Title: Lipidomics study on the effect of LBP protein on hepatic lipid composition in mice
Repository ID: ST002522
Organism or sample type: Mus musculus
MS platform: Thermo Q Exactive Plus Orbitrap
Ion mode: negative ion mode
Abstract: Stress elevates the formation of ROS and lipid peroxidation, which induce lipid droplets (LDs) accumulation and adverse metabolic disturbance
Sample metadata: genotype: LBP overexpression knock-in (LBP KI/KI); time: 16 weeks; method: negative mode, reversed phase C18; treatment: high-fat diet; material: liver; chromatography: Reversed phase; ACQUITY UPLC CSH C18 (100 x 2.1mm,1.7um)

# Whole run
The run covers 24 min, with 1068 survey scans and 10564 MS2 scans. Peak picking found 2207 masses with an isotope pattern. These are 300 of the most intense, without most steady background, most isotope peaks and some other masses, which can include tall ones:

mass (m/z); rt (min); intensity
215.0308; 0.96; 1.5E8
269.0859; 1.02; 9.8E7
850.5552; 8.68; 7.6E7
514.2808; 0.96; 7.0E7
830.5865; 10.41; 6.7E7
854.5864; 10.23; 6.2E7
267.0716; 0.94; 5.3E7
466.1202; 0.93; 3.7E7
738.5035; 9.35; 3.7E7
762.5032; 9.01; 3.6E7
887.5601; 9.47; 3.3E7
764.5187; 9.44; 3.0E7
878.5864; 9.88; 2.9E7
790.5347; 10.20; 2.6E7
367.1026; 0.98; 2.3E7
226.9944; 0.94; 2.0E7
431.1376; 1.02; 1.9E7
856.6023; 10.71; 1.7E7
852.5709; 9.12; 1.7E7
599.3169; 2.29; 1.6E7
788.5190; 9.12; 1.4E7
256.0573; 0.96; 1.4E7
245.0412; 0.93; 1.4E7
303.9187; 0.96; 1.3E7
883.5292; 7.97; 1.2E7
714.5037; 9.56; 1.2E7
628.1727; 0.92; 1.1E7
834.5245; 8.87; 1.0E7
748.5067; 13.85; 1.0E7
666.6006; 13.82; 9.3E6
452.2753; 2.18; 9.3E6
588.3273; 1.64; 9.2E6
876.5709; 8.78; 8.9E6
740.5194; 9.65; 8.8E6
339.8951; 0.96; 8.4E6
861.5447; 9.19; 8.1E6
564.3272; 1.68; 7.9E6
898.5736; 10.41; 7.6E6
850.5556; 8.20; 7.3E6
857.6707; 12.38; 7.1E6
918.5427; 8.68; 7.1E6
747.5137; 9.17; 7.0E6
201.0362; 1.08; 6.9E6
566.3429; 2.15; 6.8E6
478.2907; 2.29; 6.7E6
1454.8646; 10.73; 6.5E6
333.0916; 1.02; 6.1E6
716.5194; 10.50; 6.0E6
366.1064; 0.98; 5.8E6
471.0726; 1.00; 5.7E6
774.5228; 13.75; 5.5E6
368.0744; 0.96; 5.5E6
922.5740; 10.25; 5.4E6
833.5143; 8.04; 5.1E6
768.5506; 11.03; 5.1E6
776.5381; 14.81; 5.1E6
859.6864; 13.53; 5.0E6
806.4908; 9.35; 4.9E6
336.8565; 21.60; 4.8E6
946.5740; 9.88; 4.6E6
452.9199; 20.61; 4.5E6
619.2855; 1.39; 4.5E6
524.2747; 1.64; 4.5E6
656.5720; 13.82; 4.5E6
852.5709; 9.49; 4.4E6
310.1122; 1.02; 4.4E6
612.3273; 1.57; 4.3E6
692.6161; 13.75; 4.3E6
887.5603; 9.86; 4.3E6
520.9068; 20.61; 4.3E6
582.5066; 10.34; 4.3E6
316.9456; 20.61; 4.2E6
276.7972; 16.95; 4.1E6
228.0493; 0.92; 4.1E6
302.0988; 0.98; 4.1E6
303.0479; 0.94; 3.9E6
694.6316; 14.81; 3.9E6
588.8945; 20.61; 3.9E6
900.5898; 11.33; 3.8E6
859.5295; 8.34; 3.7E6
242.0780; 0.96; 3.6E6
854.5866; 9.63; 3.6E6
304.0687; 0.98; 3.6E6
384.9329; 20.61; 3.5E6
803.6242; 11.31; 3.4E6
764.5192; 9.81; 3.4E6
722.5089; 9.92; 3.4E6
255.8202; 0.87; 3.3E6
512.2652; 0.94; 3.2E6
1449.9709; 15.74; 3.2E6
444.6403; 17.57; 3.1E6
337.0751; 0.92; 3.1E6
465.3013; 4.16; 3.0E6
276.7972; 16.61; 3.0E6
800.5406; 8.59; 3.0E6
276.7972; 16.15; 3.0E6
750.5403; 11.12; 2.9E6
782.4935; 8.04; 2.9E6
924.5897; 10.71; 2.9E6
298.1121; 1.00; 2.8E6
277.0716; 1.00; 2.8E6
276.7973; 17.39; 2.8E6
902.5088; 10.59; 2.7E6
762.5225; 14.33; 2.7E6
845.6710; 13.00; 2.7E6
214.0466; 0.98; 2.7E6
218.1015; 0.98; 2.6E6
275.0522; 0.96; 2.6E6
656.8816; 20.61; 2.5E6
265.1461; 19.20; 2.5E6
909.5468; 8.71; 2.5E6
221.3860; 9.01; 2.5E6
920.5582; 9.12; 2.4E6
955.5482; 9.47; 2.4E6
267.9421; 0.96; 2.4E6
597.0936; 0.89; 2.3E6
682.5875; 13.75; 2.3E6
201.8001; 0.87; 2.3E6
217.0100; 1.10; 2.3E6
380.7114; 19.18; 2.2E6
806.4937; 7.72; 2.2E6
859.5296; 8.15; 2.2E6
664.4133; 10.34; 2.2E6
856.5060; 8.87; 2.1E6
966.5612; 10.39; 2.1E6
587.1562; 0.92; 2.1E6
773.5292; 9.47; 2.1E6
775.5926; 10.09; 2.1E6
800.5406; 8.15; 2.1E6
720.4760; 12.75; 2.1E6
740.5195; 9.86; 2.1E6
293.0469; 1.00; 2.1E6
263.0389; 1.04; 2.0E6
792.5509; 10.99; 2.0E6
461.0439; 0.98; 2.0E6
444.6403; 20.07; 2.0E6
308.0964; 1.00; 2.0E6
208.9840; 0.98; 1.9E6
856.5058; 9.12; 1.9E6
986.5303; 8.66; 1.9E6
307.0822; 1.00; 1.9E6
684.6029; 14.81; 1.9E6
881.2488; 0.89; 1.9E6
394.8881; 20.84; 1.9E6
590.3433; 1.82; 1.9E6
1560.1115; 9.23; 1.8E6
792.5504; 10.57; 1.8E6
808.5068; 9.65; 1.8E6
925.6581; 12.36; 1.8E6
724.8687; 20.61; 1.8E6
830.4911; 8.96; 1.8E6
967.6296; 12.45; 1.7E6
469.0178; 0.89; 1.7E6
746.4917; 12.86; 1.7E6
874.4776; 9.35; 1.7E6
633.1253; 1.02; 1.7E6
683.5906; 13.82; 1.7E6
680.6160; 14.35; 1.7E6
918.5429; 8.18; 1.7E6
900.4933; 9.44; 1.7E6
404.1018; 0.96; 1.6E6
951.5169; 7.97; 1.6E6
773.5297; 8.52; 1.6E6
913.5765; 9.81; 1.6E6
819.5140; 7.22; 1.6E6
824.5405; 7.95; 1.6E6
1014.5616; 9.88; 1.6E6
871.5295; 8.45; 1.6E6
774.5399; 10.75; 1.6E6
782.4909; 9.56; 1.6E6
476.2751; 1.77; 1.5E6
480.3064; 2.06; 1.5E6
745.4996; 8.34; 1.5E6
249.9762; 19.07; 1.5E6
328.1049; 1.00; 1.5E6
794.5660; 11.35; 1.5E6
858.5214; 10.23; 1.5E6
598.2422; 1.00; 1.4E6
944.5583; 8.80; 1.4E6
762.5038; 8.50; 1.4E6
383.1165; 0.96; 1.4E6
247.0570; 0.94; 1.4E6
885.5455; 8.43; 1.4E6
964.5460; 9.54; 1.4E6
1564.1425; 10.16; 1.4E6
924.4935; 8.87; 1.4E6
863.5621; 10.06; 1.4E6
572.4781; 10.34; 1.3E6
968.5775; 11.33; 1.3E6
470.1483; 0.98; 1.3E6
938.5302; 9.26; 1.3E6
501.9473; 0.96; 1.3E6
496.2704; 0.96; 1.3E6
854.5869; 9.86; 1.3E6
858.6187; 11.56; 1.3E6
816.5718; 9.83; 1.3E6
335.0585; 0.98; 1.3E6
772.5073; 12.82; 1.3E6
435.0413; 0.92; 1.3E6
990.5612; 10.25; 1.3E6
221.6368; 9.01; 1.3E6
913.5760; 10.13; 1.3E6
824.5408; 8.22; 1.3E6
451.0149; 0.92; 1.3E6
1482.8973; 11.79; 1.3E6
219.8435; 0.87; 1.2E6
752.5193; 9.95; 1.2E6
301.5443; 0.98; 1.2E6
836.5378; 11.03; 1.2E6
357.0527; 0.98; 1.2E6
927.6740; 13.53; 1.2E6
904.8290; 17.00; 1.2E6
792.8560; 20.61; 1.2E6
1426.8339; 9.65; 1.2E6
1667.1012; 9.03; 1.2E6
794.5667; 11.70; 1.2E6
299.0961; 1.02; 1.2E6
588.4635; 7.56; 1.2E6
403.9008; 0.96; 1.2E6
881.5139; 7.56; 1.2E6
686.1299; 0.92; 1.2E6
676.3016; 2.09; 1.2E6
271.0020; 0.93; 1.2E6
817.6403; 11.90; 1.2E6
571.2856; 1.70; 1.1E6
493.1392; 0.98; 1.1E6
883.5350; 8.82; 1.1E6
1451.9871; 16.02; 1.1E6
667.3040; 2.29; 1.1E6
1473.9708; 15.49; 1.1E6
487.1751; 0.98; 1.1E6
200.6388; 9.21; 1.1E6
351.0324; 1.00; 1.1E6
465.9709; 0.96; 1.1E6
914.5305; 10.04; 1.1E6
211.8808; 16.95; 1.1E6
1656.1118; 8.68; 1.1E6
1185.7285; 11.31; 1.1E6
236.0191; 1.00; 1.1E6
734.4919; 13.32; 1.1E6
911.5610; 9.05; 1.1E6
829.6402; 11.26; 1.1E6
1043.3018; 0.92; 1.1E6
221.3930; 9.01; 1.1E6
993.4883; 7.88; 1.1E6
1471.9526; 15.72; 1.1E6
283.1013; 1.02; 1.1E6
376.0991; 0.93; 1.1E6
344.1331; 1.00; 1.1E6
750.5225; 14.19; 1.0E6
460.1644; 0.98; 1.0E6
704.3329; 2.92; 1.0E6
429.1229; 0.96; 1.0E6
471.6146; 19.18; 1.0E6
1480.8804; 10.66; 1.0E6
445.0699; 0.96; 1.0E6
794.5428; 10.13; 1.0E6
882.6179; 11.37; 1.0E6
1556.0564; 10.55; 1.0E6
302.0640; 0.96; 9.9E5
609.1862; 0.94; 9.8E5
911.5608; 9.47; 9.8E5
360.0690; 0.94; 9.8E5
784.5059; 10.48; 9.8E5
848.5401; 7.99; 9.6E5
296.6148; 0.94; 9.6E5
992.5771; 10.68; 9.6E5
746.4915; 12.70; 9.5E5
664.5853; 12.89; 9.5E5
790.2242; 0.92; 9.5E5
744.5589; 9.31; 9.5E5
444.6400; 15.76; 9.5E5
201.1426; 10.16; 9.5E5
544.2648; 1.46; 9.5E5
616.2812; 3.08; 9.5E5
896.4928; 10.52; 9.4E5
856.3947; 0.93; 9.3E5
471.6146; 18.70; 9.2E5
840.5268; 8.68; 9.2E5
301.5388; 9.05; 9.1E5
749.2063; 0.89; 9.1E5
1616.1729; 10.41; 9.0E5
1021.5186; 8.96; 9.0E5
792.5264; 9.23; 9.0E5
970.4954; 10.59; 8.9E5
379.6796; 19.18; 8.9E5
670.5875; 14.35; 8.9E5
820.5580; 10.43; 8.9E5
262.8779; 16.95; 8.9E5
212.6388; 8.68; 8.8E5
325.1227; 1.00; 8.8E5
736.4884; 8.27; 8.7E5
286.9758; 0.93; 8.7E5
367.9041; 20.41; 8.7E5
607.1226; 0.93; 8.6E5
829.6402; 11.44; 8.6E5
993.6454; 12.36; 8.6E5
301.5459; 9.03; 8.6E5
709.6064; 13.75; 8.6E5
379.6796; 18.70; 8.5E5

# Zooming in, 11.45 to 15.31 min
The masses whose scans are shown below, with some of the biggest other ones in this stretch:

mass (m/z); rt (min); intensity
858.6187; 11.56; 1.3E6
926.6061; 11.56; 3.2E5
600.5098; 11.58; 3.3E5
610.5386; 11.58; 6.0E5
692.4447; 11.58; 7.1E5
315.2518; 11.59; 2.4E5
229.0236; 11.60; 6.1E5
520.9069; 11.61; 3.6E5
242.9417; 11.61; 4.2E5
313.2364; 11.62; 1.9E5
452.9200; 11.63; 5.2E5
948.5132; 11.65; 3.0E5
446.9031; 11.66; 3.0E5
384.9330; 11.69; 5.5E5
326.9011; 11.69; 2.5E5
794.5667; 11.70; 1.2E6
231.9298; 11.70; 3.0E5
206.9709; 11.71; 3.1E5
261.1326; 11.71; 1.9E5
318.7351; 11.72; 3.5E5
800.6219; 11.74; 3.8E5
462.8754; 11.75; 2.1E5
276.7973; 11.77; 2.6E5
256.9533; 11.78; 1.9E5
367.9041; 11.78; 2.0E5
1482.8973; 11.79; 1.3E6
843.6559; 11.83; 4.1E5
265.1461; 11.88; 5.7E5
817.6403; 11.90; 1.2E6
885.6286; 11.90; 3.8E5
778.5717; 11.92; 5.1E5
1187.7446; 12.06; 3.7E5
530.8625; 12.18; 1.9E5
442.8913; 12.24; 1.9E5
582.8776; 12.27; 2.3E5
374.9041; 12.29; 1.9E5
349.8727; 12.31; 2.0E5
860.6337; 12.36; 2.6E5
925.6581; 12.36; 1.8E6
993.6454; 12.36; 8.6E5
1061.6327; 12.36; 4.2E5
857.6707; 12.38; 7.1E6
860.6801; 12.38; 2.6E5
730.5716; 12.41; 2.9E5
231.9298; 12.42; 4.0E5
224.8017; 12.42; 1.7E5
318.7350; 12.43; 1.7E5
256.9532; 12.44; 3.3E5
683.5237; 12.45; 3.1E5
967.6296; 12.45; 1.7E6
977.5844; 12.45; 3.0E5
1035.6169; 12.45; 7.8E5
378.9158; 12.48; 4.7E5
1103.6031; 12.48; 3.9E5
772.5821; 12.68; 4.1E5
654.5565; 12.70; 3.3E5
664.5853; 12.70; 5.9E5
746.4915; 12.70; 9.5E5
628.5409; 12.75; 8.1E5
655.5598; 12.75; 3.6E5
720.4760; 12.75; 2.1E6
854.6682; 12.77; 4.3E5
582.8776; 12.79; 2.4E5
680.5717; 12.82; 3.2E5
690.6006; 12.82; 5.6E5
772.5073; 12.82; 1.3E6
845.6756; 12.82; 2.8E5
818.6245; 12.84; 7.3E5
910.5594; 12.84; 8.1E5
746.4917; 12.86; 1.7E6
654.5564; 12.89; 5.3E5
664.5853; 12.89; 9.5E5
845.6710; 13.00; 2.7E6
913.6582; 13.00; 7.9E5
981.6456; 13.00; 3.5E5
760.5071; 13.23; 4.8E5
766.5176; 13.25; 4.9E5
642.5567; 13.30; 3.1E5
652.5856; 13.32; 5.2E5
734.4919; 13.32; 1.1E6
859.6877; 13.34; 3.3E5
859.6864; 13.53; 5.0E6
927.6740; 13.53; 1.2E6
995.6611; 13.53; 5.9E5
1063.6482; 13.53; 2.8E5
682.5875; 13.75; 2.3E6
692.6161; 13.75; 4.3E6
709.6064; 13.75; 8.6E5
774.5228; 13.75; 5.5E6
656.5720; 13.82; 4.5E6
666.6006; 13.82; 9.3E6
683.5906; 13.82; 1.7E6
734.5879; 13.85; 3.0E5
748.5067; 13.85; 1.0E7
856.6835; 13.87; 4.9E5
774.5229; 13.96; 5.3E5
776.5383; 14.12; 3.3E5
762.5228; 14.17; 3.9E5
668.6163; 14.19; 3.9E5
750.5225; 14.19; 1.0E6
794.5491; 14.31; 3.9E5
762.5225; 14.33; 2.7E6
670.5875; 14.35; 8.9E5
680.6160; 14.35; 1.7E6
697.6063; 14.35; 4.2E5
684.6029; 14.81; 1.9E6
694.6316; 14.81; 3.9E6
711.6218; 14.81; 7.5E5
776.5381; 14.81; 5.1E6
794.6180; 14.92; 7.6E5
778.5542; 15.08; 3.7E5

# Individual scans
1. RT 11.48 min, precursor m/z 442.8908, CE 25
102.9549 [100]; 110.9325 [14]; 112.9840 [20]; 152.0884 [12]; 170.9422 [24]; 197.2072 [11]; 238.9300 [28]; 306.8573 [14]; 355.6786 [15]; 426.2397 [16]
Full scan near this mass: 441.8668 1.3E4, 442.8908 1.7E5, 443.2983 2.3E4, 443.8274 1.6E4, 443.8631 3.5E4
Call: Reads as inorganic or metal-containing ion.

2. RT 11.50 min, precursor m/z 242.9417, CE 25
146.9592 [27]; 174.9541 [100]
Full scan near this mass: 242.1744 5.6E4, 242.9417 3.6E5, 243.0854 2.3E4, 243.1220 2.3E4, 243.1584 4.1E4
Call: Reads as inorganic or metal-containing ion. This scan alone may not settle the call.

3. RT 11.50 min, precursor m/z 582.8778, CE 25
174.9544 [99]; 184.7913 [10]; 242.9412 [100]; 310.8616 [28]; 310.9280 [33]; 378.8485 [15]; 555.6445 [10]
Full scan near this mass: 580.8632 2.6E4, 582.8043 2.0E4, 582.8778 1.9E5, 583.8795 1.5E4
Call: Reads as inorganic or metal-containing ion.

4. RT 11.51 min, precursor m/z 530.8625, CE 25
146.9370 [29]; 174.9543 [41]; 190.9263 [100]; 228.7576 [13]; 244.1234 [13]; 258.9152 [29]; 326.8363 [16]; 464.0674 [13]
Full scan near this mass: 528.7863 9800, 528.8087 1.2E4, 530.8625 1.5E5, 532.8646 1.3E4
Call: Reads as inorganic or metal-containing ion.

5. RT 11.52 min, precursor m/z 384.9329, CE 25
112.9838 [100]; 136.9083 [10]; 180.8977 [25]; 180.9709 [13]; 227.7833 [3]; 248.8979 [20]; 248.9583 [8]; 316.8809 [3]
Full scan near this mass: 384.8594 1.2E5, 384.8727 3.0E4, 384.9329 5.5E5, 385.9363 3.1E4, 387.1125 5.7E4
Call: Reads as inorganic or metal-containing ion.

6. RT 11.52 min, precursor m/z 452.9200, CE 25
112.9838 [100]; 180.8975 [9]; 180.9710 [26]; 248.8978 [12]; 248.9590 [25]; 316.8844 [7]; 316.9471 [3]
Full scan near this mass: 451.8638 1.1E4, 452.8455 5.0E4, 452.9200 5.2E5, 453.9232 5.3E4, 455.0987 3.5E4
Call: Reads as inorganic or metal-containing ion.

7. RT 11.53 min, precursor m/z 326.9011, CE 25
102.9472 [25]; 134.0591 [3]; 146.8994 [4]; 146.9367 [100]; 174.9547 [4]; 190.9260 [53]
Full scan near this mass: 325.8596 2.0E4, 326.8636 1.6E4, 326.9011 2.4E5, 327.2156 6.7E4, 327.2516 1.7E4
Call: Reads as inorganic or metal-containing ion.

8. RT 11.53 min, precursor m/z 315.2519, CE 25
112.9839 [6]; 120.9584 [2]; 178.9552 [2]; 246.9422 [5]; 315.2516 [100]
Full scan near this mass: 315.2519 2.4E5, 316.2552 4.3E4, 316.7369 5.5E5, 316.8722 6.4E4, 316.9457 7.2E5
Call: Best ion formula, uncertain: C18H35O4-. This scan alone may not settle the call.

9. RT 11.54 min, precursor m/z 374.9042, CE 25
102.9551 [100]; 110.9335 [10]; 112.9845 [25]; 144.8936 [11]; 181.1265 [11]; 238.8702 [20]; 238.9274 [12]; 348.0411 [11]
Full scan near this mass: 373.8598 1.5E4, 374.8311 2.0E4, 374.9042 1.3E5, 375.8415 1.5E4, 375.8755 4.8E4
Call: Probably not a sample metabolite as such: salt cluster ion, C5H5O10ClNa5-.

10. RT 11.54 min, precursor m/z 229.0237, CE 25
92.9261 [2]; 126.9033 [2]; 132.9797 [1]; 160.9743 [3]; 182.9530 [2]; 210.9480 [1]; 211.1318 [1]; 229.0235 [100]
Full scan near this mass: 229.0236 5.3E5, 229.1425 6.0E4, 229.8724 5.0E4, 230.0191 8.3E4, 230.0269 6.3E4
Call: Reads as inorganic or metal-containing ion.

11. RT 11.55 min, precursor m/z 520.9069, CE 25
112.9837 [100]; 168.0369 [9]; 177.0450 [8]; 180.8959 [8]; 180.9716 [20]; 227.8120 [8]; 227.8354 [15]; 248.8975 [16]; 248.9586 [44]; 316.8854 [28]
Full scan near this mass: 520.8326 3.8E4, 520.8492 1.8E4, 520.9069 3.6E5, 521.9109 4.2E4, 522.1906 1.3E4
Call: Reads as inorganic or metal-containing ion.

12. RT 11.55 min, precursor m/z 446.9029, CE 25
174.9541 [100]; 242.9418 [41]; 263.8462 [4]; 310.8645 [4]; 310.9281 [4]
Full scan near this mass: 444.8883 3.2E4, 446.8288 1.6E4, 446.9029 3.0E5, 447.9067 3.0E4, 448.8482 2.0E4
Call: Reads as inorganic or metal-containing ion.

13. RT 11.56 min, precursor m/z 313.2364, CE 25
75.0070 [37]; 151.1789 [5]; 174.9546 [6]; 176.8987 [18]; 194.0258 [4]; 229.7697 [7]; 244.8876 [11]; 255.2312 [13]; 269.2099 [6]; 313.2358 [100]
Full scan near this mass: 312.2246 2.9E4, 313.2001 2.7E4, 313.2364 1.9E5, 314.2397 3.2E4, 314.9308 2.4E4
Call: Best ion formula, uncertain: C18H33O4-.

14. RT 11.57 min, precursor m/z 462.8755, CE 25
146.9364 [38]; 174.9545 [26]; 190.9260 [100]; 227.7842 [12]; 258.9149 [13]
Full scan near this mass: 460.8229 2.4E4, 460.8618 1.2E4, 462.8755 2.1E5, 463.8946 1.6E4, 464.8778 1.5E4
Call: Reads as inorganic or metal-containing ion.

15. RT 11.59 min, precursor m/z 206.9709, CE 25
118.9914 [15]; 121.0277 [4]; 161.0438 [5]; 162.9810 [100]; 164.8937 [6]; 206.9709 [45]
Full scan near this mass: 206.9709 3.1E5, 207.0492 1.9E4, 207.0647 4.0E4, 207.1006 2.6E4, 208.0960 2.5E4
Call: Reads as inorganic or metal-containing ion. This scan alone may not settle the call.

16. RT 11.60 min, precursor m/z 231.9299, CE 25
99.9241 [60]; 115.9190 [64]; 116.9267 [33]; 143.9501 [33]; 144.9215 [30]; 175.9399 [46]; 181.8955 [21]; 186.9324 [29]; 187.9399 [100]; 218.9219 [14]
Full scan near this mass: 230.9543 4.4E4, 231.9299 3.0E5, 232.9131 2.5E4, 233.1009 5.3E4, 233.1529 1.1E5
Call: Reads as inorganic or metal-containing ion.

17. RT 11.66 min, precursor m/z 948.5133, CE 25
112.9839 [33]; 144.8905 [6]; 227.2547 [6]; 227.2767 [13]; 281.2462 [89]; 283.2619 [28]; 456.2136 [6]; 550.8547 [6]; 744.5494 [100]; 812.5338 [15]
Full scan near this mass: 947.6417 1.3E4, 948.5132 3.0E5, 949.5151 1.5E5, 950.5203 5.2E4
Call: Best ion formula, uncertain: C48H78F3NO12P-. This ion alone may not settle the call.
Assigned peaks:
  281.2462: C18H33O2-
  283.2619: C18H35O2-
  744.5494: C46H73F3NO3-

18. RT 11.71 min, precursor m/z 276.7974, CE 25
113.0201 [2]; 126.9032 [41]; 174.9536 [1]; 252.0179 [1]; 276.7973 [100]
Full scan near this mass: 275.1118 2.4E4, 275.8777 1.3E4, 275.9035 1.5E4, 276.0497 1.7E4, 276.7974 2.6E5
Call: Reads as inorganic or metal-containing ion.

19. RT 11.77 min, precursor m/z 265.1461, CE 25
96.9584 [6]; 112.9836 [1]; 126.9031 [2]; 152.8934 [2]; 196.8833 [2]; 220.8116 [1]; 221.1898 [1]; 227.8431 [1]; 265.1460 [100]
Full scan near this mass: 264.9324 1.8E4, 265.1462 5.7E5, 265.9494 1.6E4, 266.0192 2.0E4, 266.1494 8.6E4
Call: Reads as inorganic or metal-containing ion.

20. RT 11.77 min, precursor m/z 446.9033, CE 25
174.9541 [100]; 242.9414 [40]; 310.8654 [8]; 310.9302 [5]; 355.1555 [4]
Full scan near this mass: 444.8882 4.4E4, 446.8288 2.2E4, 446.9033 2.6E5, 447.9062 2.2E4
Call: Reads as inorganic or metal-containing ion.

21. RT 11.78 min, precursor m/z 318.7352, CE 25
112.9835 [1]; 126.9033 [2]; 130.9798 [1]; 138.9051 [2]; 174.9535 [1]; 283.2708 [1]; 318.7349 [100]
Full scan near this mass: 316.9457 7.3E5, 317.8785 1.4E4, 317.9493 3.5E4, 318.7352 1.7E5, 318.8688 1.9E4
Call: Reads as inorganic or metal-containing ion.

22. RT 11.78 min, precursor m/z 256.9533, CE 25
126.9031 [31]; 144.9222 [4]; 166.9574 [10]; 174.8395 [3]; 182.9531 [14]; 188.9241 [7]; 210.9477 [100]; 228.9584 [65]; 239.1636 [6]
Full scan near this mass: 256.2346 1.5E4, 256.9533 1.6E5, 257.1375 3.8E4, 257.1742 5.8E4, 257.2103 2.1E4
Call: Reads as inorganic or metal-containing ion.

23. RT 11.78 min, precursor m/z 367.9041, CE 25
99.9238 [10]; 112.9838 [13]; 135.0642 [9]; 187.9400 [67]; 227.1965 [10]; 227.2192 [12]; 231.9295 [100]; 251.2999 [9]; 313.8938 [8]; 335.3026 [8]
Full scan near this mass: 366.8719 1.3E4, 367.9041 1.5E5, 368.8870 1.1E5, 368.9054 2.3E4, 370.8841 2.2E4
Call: Reads as inorganic or metal-containing ion.

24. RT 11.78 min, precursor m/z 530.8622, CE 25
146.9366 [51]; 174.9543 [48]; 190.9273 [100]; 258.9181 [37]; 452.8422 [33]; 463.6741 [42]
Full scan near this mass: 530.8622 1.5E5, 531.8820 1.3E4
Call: Reads as inorganic or metal-containing ion.

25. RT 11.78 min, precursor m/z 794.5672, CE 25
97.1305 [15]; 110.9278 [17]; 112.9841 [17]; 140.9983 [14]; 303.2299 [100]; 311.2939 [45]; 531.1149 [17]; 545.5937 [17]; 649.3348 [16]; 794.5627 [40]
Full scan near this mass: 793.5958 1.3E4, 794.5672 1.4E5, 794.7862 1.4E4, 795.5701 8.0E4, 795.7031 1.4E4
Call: Probably PE 40:4, C45H82NO8P, as [M-H]-.
Assigned peaks:
  303.2299: C20H31O2-
  311.2939: C20H39O2-
  794.5627: C45H81NO8P- precursor

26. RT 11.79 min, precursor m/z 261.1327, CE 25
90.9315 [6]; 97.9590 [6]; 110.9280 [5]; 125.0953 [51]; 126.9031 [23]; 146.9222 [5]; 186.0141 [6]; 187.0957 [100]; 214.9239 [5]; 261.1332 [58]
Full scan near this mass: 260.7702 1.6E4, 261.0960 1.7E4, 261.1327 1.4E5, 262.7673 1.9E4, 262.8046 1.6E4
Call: Best ion formula, uncertain: C12H21O6-. This spectrum alone may not be enough to confirm it.
Assigned peaks:
  125.0953: C8H13O-
  187.0957: C9H15O4- loss of C3H6O2
  261.1332: C12H21O6- precursor

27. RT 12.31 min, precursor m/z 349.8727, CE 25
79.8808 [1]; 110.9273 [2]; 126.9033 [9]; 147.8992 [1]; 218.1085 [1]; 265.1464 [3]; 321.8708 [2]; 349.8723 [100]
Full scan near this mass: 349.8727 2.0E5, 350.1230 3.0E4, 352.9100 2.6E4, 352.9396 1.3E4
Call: Reads as inorganic or metal-containing ion. This scan alone may not settle the call.

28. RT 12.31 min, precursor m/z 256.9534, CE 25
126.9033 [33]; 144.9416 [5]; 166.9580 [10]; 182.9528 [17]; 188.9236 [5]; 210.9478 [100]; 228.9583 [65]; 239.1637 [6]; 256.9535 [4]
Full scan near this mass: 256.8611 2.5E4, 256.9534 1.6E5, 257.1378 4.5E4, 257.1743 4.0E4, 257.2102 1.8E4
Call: Reads as inorganic or metal-containing ion.

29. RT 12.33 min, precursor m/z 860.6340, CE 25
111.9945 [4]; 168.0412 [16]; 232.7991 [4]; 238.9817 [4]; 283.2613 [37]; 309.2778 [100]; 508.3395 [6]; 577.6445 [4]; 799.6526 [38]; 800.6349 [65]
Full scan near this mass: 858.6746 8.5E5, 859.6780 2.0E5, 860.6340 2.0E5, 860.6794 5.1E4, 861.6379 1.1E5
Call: Likely formula C46H90NO8P ([M+HCOO]-, ion C47H91NO10P-). Class: Glycerophospholipids.
Assigned peaks:
  168.0412: C4H11NO4P-
  283.2613: C18H35O2-
  309.2778: C20H37O2-

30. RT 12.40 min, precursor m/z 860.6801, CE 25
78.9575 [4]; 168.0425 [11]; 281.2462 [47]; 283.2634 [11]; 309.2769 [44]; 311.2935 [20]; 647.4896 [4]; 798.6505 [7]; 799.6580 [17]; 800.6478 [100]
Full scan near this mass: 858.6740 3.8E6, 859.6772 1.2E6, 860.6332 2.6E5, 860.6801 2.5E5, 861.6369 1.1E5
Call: Best ion formula, uncertain: C48H94NO11-. This ion alone may not settle the call. The spectrum may be mixed.
Assigned peaks:
  281.2462: C18H33O2-
  309.2769: C20H37O2-
  311.2935: C20H39O2-
  799.6580: C47H91O9- loss of CH3NO2

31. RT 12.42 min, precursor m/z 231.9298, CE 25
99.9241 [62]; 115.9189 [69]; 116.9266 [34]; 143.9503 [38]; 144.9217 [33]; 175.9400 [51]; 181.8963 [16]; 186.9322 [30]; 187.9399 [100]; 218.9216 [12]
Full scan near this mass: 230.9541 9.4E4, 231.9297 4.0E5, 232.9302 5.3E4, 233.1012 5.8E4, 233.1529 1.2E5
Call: Reads as inorganic or metal-containing ion.

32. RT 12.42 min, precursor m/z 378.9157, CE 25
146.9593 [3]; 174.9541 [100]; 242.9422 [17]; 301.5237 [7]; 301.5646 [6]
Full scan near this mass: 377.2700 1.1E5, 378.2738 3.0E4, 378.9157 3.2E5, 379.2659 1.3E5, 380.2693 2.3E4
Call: Reads as inorganic or metal-containing ion.

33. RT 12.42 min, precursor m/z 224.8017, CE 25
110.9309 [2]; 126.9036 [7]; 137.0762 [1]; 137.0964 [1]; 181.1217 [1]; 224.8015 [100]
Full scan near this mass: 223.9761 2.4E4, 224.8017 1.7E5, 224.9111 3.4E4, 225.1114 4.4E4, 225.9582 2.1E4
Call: Reads as inorganic or metal-containing ion.

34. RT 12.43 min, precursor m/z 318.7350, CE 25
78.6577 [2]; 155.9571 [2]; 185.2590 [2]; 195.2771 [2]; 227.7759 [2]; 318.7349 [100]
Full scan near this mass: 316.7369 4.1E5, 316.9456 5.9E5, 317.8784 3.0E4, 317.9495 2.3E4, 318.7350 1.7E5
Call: Reads as inorganic or metal-containing ion. This scan alone may not settle the call.

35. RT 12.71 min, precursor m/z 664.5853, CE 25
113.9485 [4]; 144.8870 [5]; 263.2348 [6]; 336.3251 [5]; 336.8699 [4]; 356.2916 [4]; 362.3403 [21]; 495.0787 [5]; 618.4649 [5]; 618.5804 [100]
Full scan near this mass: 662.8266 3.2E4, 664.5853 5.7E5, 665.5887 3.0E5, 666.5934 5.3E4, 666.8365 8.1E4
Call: Ion formula C41H78NO5-; adduct and structure open.

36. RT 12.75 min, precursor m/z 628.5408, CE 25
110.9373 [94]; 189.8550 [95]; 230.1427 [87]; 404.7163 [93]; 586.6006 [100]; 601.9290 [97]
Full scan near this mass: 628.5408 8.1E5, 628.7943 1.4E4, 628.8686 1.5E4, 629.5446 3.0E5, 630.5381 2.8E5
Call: Reads as inorganic or metal-containing ion.

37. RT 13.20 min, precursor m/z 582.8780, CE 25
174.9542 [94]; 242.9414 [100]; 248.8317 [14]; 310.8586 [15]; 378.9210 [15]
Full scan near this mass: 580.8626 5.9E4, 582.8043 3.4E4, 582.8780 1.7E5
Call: Reads as inorganic or metal-containing ion.

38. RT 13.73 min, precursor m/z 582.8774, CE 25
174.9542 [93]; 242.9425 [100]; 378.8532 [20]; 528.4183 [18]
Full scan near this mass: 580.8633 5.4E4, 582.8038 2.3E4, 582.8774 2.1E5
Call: Reads as inorganic or metal-containing ion. This scan alone may not settle the call.

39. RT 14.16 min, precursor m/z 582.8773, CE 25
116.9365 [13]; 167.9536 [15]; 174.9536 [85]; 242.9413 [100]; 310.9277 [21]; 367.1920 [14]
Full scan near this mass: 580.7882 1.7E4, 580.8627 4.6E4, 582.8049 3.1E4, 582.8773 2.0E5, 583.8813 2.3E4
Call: Reads as inorganic or metal-containing ion.

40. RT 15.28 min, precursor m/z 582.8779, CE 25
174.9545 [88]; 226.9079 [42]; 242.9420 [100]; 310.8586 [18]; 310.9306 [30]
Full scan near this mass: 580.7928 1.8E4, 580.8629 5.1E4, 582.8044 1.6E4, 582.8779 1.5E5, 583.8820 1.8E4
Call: Reads as inorganic or metal-containing ion.

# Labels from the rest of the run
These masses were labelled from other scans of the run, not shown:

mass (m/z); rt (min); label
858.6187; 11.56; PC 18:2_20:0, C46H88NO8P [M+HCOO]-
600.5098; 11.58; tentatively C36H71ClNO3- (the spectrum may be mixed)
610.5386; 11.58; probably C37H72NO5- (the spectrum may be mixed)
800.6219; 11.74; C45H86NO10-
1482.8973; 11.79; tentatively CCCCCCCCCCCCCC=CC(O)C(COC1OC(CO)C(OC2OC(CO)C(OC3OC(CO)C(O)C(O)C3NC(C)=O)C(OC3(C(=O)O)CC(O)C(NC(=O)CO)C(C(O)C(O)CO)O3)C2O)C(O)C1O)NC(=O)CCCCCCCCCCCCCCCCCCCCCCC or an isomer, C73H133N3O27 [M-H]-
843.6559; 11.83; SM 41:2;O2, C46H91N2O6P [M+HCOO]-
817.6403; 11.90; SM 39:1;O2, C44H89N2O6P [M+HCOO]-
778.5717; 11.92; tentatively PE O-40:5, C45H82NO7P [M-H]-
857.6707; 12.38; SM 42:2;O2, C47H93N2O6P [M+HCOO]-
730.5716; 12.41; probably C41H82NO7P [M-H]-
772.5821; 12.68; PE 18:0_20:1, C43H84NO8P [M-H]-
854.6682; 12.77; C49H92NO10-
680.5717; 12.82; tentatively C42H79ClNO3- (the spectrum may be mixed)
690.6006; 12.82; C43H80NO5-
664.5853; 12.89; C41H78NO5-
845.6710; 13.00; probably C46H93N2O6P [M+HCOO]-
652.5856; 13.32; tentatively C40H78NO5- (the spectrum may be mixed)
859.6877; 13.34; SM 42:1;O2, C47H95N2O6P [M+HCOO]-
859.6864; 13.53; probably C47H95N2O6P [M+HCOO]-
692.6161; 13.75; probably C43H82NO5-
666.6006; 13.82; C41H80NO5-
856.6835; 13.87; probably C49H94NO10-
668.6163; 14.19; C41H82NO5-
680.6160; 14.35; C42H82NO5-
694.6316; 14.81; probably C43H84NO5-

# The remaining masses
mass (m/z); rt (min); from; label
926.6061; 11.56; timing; probably [M+HCOO+HCOONa]- of the molecule that gives 858.6187 (PC 18:2_20:0)
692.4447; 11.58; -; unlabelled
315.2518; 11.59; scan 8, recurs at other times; tentatively C18H35O4- (perhaps background, or a peak's tail)
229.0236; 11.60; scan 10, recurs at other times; probably an inorganic or metal-containing ion (perhaps background, or a peak's tail)
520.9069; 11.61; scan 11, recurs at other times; probably an inorganic or metal-containing ion (perhaps background, or a peak's tail)
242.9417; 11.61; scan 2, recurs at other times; probably an inorganic or metal-containing ion (perhaps background, or a peak's tail)
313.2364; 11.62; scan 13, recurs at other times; tentatively C18H33O4- (perhaps background, or a peak's tail)
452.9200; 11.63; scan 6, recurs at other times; probably an inorganic or metal-containing ion (perhaps background, or a peak's tail)
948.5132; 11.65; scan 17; tentatively C48H78F3NO12P-
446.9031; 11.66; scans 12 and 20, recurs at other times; probably an inorganic or metal-containing ion (perhaps background, or a peak's tail)
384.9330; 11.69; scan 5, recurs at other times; probably an inorganic or metal-containing ion (perhaps background, or a peak's tail)
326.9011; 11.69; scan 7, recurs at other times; probably an inorganic or metal-containing ion (perhaps background, or a peak's tail)
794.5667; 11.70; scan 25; likely PE 40:4, C45H82NO8P [M-H]-
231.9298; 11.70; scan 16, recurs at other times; probably an inorganic or metal-containing ion (perhaps background, or a peak's tail)
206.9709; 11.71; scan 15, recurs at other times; probably an inorganic or metal-containing ion (perhaps background, or a peak's tail)
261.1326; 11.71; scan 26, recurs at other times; tentatively C12H21O6- (perhaps background, or a peak's tail)
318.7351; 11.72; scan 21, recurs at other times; probably an inorganic or metal-containing ion (perhaps background, or a peak's tail)
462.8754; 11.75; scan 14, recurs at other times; probably an inorganic or metal-containing ion (perhaps background, or a peak's tail)
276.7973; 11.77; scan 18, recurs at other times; probably an inorganic or metal-containing ion (perhaps background, or a peak's tail)
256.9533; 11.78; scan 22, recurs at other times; probably an inorganic or metal-containing ion (perhaps background, or a peak's tail)
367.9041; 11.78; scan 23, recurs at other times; probably an inorganic or metal-containing ion (perhaps background, or a peak's tail)
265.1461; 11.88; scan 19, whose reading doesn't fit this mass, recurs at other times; unlabelled (perhaps background, or a peak's tail)
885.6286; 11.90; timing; probably [M+HCOO+HCOONa]- of the molecule that gives 817.6403 (SM 39:1;O2)
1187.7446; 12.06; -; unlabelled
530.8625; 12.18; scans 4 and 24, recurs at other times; probably an inorganic or metal-containing ion (perhaps background, or a peak's tail)
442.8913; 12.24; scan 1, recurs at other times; probably an inorganic or metal-containing ion (perhaps background, or a peak's tail)
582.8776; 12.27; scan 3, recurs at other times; probably an inorganic or metal-containing ion (perhaps background, or a peak's tail)
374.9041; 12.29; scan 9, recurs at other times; probably a salt cluster ion (perhaps background, or a peak's tail)
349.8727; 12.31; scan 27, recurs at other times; probably an inorganic or metal-containing ion (perhaps background, or a peak's tail)
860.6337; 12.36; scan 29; probably C46H90NO8P [M+HCOO]-
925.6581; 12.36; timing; probably [M+HCOO+HCOONa]- of the molecule that gives 857.6707 (SM 42:2;O2)
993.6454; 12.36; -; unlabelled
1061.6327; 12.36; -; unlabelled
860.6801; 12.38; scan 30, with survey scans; probably an isotope peak of 857.6707, and not the ion that its scan alone suggests
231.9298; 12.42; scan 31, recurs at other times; probably an inorganic or metal-containing ion (perhaps background, or a peak's tail)
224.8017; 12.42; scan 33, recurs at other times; probably an inorganic or metal-containing ion (perhaps background, or a peak's tail)
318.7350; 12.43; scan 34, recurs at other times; probably an inorganic or metal-containing ion (perhaps background, or a peak's tail)
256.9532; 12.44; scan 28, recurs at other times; probably an inorganic or metal-containing ion (perhaps background, or a peak's tail)
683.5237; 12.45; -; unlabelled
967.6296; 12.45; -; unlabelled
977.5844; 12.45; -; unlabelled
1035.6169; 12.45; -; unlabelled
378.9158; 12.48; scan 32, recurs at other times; probably an inorganic or metal-containing ion (perhaps background, or a peak's tail)
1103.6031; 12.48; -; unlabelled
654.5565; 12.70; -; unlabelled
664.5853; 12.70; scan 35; probably C41H78NO5-
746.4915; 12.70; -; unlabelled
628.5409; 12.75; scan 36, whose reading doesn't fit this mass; unlabelled
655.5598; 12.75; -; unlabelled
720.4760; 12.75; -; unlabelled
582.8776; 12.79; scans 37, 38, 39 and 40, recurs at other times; probably an inorganic or metal-containing ion (perhaps background, or a peak's tail)
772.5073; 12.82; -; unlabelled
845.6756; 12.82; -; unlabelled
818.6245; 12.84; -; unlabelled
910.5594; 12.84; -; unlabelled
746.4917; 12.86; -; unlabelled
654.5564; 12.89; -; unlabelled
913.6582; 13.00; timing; probably [M+HCOO+HCOONa]- of the molecule that gives 845.6710 (C46H93N2O6P)
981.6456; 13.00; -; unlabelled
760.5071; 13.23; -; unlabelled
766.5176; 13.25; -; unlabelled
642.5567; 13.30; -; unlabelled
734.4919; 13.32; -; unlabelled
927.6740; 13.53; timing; probably [M+HCOO+HCOONa]- of the molecule that gives 859.6864 (C47H95N2O6P)
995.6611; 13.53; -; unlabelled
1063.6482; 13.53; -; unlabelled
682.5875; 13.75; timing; probably [M+Cl]- of the molecule that gives 692.6161 (C42H81NO3)
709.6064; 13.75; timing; probably [M+NO3]- of the molecule that gives 692.6161 (C42H81NO3)
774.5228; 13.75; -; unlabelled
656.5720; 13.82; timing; probably [M+Cl]- of the molecule that gives 666.6006 (C40H79NO3)
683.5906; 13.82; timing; probably [M+NO3]- of the molecule that gives 666.6006 (C40H79NO3)
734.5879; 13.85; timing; probably [M+HCOO+HCOONa]- of the molecule that gives 666.6006 (C40H79NO3)
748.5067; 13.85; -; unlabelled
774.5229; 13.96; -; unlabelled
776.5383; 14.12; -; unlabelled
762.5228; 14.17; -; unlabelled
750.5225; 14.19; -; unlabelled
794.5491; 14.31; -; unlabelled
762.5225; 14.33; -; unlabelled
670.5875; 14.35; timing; probably [M+Cl]- of the molecule that gives 680.6160 (C41H81NO3)
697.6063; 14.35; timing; probably [M+NO3]- of the molecule that gives 680.6160 (C41H81NO3)
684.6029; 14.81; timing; probably [M+Cl]- of the molecule that gives 694.6316 (C42H83NO3)
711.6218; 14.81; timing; probably [M+NO3]- of the molecule that gives 694.6316 (C42H83NO3)
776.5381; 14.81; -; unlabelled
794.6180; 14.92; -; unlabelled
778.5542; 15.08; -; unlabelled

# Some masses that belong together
- At 11.56 min, 2 masses probably come from one molecule, PC 18:2_20:0 (C46H88NO8P): 858.6187 [M+HCOO]- and 926.6061 [M+HCOO+HCOONa]-.
- At 11.90 min, 2 masses probably come from one molecule, SM 39:1;O2 (C44H89N2O6P): 817.6403 [M+HCOO]- and 885.6286 [M+HCOO+HCOONa]-.
- At 12.38 min, 2 masses probably come from one molecule, SM 42:2;O2 (C47H93N2O6P): 857.6707 [M+HCOO]- and 925.6581 [M+HCOO+HCOONa]-.
- At 13.00 min, 2 masses probably come from one molecule, C46H93N2O6P: 845.6710 [M+HCOO]- and 913.6582 [M+HCOO+HCOONa]-.
- At 13.53 min, 2 masses probably come from one molecule, C47H95N2O6P: 859.6864 [M+HCOO]- and 927.6740 [M+HCOO+HCOONa]-.
- At 13.75 min, 3 masses probably come from one molecule, C42H81NO3: 692.6161 [M+HCOO]-, 682.5875 [M+Cl]- and 709.6064 [M+NO3]-.
- At 13.82 min, 4 masses probably come from one molecule, C40H79NO3: 666.6006 [M+HCOO]-, 656.5720 [M+Cl]-, 683.5906 [M+NO3]- and 734.5879 [M+HCOO+HCOONa]-.
- At 14.35 min, 3 masses probably come from one molecule, C41H81NO3: 680.6160 [M+HCOO]-, 670.5875 [M+Cl]- and 697.6063 [M+NO3]-.
- At 14.81 min, 3 masses probably come from one molecule, C42H83NO3: 694.6316 [M+HCOO]-, 684.6029 [M+Cl]- and 711.6218 [M+NO3]-.